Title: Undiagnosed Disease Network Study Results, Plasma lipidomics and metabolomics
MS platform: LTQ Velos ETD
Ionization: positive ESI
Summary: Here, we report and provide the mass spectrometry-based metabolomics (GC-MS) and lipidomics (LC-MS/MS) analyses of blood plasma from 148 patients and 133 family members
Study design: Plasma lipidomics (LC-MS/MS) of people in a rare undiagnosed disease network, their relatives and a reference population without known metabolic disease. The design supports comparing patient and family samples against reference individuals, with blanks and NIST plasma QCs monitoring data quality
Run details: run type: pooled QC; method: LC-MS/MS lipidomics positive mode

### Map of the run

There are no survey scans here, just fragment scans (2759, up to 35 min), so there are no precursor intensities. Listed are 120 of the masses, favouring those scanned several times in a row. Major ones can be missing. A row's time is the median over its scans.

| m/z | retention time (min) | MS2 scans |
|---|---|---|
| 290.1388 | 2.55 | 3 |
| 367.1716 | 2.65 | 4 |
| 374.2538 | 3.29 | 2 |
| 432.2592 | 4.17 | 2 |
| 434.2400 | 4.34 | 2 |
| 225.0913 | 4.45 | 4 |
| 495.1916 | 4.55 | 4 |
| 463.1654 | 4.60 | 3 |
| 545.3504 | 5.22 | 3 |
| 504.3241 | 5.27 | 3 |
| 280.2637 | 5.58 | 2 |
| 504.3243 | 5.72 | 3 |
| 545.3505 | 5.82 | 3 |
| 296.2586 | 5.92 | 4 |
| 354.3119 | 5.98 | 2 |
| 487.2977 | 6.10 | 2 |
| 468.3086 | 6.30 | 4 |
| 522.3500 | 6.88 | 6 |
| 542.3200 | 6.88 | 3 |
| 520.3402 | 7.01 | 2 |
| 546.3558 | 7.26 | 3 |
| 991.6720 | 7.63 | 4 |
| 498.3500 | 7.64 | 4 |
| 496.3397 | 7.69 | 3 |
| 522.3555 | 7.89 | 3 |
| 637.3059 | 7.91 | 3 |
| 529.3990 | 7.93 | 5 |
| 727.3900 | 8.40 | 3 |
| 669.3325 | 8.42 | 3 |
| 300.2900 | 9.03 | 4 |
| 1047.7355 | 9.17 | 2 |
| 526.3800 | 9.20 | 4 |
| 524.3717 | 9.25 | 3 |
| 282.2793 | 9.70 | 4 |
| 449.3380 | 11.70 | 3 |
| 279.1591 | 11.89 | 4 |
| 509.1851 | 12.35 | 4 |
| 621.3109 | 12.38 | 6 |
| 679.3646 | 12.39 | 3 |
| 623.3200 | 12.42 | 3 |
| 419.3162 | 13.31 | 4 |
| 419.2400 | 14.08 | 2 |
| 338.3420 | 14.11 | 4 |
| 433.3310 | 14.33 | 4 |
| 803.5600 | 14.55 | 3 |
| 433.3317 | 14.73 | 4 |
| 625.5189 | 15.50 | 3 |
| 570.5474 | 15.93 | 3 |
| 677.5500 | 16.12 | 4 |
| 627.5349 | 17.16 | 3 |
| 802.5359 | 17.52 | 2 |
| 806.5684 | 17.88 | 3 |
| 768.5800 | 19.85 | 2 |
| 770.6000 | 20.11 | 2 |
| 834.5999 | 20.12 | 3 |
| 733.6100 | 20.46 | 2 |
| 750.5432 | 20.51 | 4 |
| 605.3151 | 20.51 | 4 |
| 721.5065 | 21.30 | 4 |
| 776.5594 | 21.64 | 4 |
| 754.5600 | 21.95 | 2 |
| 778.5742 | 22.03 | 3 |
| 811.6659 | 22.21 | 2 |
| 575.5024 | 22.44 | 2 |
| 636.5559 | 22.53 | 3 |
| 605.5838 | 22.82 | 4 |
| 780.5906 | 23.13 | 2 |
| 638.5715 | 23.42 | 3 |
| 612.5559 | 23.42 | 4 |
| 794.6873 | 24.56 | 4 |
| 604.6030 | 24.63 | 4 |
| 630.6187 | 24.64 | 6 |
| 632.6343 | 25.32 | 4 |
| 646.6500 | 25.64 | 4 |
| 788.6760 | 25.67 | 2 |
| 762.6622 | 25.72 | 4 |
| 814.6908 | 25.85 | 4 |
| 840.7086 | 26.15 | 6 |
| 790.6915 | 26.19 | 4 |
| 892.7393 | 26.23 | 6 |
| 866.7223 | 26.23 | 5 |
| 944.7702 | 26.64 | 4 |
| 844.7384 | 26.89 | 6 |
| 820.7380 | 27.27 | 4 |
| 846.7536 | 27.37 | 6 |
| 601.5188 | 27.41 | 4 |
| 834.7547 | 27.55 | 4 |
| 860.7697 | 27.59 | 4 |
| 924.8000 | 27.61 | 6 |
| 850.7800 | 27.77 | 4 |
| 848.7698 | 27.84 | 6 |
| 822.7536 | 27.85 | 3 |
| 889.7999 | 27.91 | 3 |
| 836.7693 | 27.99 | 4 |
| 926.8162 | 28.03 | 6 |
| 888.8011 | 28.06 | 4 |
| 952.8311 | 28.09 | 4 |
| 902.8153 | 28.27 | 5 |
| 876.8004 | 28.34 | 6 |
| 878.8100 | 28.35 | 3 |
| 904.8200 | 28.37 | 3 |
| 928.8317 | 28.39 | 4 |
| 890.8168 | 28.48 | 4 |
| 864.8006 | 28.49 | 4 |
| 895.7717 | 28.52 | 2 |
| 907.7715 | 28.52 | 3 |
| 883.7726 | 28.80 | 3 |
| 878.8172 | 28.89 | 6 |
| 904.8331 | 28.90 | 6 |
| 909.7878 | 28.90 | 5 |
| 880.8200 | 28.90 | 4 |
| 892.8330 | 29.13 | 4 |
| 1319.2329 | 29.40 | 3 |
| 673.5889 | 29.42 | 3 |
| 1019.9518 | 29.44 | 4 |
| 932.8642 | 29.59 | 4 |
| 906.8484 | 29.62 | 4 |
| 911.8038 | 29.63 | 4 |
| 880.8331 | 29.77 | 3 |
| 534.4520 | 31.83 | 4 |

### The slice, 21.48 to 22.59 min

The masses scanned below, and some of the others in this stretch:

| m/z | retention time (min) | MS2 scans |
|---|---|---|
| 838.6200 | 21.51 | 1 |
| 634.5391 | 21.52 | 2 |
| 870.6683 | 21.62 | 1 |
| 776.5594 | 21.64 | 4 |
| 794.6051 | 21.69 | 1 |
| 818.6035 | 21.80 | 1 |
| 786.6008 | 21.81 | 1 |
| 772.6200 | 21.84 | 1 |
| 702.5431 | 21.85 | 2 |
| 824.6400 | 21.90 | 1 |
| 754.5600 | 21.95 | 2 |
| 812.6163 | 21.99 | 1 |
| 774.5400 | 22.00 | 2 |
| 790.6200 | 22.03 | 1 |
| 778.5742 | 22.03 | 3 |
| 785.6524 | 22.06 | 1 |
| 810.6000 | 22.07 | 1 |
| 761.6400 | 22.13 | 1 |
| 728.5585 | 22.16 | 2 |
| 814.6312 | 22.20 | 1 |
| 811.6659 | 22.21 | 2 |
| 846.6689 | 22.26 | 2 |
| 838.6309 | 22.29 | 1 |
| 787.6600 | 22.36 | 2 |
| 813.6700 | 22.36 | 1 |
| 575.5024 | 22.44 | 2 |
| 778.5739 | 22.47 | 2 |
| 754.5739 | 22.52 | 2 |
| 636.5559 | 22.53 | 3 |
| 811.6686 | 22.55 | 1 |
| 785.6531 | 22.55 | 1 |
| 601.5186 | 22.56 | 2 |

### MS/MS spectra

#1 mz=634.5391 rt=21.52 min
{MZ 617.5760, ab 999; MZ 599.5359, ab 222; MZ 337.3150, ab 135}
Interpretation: Best ion formula, uncertain: C39H72NO5+. Much of the strong signal is not assigned to this ion.

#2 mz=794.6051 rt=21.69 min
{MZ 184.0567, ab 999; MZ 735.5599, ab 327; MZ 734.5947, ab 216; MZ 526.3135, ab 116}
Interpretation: Best ion formula, uncertain: C46H85NO7P+. A better scan would help confirm this.

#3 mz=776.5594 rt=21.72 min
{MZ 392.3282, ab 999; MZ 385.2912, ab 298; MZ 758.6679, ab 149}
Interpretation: C45H79NO7P+; most likely C45H78NO7P as [M+H]+. No structure assigned. (p = 0.72). Likely class: Glycerophospholipids. A better scan would help confirm this.
Assigned peaks: 392.3282 = C21H47NO3P+

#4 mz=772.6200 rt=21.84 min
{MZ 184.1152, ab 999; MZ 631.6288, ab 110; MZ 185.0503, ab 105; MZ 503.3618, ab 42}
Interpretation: Best ion formula, uncertain: C44H87NO7P+. Much of the strong signal is not assigned to this ion.

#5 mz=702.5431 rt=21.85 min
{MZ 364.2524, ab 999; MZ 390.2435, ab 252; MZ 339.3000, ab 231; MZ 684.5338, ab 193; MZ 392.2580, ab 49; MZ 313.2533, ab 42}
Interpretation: C39H77NO7P+; most likely C39H76NO7P as [M+H]+. No structure assigned. (p = 0.78). Likely class: Glycerophospholipids. A better scan would help confirm this.
Assigned peaks: 313.2533 = C22H33O+; 392.2580 = C19H39NO5P+; 684.5338 = C39H75NO6P+ loss of H2O

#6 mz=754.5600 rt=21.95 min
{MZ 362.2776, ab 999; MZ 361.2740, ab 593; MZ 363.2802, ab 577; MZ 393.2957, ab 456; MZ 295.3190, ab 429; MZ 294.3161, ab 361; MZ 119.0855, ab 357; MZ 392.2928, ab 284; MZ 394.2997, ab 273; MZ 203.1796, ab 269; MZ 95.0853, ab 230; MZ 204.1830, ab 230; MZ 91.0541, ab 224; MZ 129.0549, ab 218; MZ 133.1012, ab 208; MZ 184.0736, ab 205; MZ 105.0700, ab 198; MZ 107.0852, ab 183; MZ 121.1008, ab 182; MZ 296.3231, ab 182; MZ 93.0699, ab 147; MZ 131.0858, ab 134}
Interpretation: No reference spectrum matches. Formula: undetermined. By mass alone: 133.1012 C10H13+, 131.0858 C10H11+, 129.0549 C6H9O3+, 121.1008 C9H13+, 119.0855 C9H11+, 107.0852 C8H11+, 105.0700 C8H9+, 95.0853 C7H11+, 93.0699 C7H9+, 91.0541 C7H7+.

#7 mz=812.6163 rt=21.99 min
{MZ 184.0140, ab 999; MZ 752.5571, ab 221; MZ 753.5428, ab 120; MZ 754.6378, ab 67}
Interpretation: C46H87NO8P+; most likely C46H86NO8P as [M+H]+. No structure assigned. A better scan would help confirm this. (p = 0.92).
Assigned peaks: 752.5571 = C43H79NO7P+ loss of C3H8O; 753.5428 = C43H78O8P+ loss of C3H9N

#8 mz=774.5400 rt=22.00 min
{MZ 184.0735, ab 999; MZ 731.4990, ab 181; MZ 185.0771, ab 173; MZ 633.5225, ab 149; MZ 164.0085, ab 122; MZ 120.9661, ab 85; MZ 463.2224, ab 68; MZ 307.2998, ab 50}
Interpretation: Best ion formula, uncertain: C43H78NNaO7P+. A better scan would help confirm this. (p = 0.68).
Assigned peaks: 164.0085 = C2H8NNaO4P+; 307.2998 = C21H39O+; 463.2224 = C23H37NaO6P+; 731.4990 = C41H73NaO7P+ loss of C2H5N

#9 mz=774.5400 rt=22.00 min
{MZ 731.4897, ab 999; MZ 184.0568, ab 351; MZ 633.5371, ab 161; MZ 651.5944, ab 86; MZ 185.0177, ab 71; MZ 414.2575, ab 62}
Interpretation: Probably PE O-38:5, C43H78NO7P, as [M+Na]+. A better scan would help confirm this. (p = 0.75).
Assigned peaks: 731.4897 = C40H71NNaO7P+•

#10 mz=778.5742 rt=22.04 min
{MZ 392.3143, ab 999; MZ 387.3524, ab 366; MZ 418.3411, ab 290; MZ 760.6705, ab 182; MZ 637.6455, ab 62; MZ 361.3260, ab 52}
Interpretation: The ion is C45H81NO7P+. A better scan would help confirm this.

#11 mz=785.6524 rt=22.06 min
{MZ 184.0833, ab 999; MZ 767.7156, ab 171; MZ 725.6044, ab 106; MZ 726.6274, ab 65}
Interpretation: Best ion formula, uncertain: C45H90N2O6P+. A better scan would help confirm this.

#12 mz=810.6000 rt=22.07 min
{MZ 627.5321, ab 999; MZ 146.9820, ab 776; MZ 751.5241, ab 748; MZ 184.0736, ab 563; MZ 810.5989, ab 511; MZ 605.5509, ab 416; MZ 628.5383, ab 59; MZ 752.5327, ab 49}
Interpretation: Best ion formula, uncertain: C44H86NNaO8P+. A better scan would help confirm this. (p = 0.88).
Assigned peaks: 146.9820 = C2H5NaO4P+; 627.5321 = C39H72NaO4+; 751.5241 = C41H77NaO8P+ loss of C3H9N; 810.5989 = precursor

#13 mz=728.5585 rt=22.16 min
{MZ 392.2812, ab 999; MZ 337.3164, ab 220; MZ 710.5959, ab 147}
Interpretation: The ion is C41H79NO7P+. (p = 0.95). Likely class: Glycerophospholipids. A better scan would help confirm this.
Assigned peaks: 392.2812 = C23H38NO4+

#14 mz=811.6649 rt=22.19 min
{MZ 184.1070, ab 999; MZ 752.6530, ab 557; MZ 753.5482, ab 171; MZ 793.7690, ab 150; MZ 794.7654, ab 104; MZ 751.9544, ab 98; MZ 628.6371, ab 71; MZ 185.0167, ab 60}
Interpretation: Best ion formula, uncertain: C47H92N2O6P+. A better scan would help confirm this. Much of the strong signal is not assigned to this ion.

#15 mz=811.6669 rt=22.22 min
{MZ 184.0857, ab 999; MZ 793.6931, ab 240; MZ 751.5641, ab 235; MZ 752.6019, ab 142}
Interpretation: Probably SM 42:3;O2, C47H91N2O6P, as [M+H]+. A better scan would help confirm this. (p = 0.84)

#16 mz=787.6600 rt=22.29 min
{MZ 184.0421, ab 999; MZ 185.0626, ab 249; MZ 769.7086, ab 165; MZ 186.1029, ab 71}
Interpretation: Best ion formula, uncertain: C45H90N2O6P+. What was isolated is the M+2 isotope of that ion.

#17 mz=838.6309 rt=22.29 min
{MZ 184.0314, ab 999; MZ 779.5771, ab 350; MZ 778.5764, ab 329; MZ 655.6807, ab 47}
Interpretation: C48H89NO8P+; most likely C48H88NO8P as [M+H]+. No structure assigned. (p = 0.73).
Assigned peaks: 778.5764 = C45H81NO7P+ loss of C3H8O

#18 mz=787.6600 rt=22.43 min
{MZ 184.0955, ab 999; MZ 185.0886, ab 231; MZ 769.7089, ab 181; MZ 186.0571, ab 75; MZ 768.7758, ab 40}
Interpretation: Best ion formula, uncertain: C45H90N2O6P+. What was isolated is the M+2 isotope of that ion.

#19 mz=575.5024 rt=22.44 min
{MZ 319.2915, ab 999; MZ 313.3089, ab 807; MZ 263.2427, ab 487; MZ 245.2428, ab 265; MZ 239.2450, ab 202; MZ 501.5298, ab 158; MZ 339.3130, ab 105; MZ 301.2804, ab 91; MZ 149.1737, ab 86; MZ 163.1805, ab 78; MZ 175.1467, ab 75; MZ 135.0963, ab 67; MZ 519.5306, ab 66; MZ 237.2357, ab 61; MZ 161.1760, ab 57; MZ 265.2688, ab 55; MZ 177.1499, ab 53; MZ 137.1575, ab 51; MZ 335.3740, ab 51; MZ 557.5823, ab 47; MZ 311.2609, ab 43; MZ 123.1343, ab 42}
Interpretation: Best ion formula, uncertain: C37H67O4+.

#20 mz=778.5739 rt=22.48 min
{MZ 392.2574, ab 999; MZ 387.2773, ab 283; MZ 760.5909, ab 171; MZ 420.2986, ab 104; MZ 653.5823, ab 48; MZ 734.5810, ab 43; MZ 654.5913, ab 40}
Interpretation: The ion is C45H81NO7P+. A better scan would help confirm this. (p = 0.96).
Assigned peaks: 387.2773 = C24H37NO3+•

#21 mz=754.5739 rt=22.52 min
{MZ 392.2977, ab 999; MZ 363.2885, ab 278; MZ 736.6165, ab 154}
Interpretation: The ion is C43H81NO7P+.

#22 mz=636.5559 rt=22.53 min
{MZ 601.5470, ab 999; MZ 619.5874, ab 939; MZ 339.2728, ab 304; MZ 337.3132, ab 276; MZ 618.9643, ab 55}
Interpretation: The ion is C39H74NO5+. A better scan would help confirm this.

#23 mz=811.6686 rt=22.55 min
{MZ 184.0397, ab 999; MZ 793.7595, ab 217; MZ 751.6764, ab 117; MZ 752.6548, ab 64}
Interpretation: C47H92N2O6P+; most likely C47H91N2O6P as [M+H]+. No structure assigned. A better scan would help confirm this. (p = 0.74).
Assigned peaks: 184.0397 = C11H6NO2+

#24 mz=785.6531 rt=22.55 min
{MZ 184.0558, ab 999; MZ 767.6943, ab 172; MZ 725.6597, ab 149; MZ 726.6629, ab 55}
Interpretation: Best ion formula, uncertain: C45H90N2O6P+. Much of the strong signal is not assigned to this ion.

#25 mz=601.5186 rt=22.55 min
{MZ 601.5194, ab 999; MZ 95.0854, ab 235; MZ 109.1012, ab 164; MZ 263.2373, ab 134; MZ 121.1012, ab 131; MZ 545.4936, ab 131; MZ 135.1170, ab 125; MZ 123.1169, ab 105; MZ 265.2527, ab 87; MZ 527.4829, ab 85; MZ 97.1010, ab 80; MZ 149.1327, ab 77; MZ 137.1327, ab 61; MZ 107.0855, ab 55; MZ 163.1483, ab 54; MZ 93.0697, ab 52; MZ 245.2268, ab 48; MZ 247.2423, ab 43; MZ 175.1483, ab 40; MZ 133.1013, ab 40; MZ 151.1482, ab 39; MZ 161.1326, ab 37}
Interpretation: Best ion formula, uncertain: C39H69O4+. (p = 0.85).
Assigned peaks: 93.0697 = C7H9+; 95.0854 = C7H11+; 97.1010 = C7H13+; 107.0855 = C8H11+; 109.1012 = C8H13+; 121.1012 = C9H13+; 123.1169 = C9H15+; 133.1013 = C10H13+; 135.1170 = C10H15+; 137.1327 = C10H17+; 149.1327 = C11H17+; 151.1482 = C11H19+; 161.1326 = C12H17+; 163.1483 = C12H19+; 175.1483 = C13H19+; 245.2268 = C18H29+; 247.2423 = C18H31+; 263.2373 = C18H31O+; 265.2527 = C18H33O+; 527.4829 = C36H63O2+ loss of C3H6O2; 545.4936 = C36H65O3+ loss of C3H4O; 601.5194 = precursor

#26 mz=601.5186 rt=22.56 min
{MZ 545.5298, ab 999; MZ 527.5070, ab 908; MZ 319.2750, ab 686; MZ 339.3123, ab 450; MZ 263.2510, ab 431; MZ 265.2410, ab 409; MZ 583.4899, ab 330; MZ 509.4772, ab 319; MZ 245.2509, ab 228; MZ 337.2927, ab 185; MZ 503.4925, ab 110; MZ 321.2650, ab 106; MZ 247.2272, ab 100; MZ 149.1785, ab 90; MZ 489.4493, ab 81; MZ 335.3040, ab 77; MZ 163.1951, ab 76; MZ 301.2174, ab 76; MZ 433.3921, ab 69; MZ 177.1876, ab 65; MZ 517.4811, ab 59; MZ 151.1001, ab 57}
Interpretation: Best ion formula, uncertain: C39H69O4+.

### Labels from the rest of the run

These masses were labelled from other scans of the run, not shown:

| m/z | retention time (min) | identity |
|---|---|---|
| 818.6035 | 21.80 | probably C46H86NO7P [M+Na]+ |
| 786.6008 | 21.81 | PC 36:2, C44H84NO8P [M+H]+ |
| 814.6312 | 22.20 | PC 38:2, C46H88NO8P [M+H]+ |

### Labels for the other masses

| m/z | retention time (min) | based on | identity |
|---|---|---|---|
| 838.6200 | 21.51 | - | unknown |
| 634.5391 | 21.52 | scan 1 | tentatively C39H72NO5+ (the spectrum may be mixed) |
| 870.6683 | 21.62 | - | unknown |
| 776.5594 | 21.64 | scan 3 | probably C45H78NO7P [M+H]+ |
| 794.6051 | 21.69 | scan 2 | tentatively C46H85NO7P+ |
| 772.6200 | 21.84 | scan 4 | tentatively C44H87NO7P+ (the spectrum may be mixed) |
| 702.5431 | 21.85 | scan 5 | probably C39H76NO7P [M+H]+ |
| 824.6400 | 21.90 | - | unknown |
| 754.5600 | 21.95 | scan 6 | unknown |
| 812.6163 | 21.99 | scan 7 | probably C46H86NO8P [M+H]+ |
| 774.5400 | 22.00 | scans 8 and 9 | likely PE O-38:5, C43H78NO7P [M+Na]+ |
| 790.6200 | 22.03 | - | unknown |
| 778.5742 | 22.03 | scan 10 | probably C45H81NO7P+ |
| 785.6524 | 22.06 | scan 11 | tentatively C45H90N2O6P+ |
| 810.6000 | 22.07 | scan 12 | tentatively C44H86NNaO8P+ |
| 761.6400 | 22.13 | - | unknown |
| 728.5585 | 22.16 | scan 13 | probably C41H79NO7P+ |
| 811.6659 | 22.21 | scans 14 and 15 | likely SM 42:3;O2, C47H91N2O6P [M+H]+ |
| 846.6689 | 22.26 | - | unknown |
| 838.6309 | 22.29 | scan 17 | probably C48H88NO8P [M+H]+ |
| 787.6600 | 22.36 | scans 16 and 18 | perhaps an isotope peak of C45H90N2O6P+ |
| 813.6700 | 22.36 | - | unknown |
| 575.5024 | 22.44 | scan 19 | tentatively C37H67O4+ |
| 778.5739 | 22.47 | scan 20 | probably C45H81NO7P+ |
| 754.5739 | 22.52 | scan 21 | probably C43H81NO7P+ |
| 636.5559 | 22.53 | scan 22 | probably C39H74NO5+ |
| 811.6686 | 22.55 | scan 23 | probably C47H91N2O6P [M+H]+ |
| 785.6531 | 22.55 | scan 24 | tentatively C45H90N2O6P+ (the spectrum may be mixed) |
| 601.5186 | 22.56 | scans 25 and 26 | tentatively C39H69O4+ |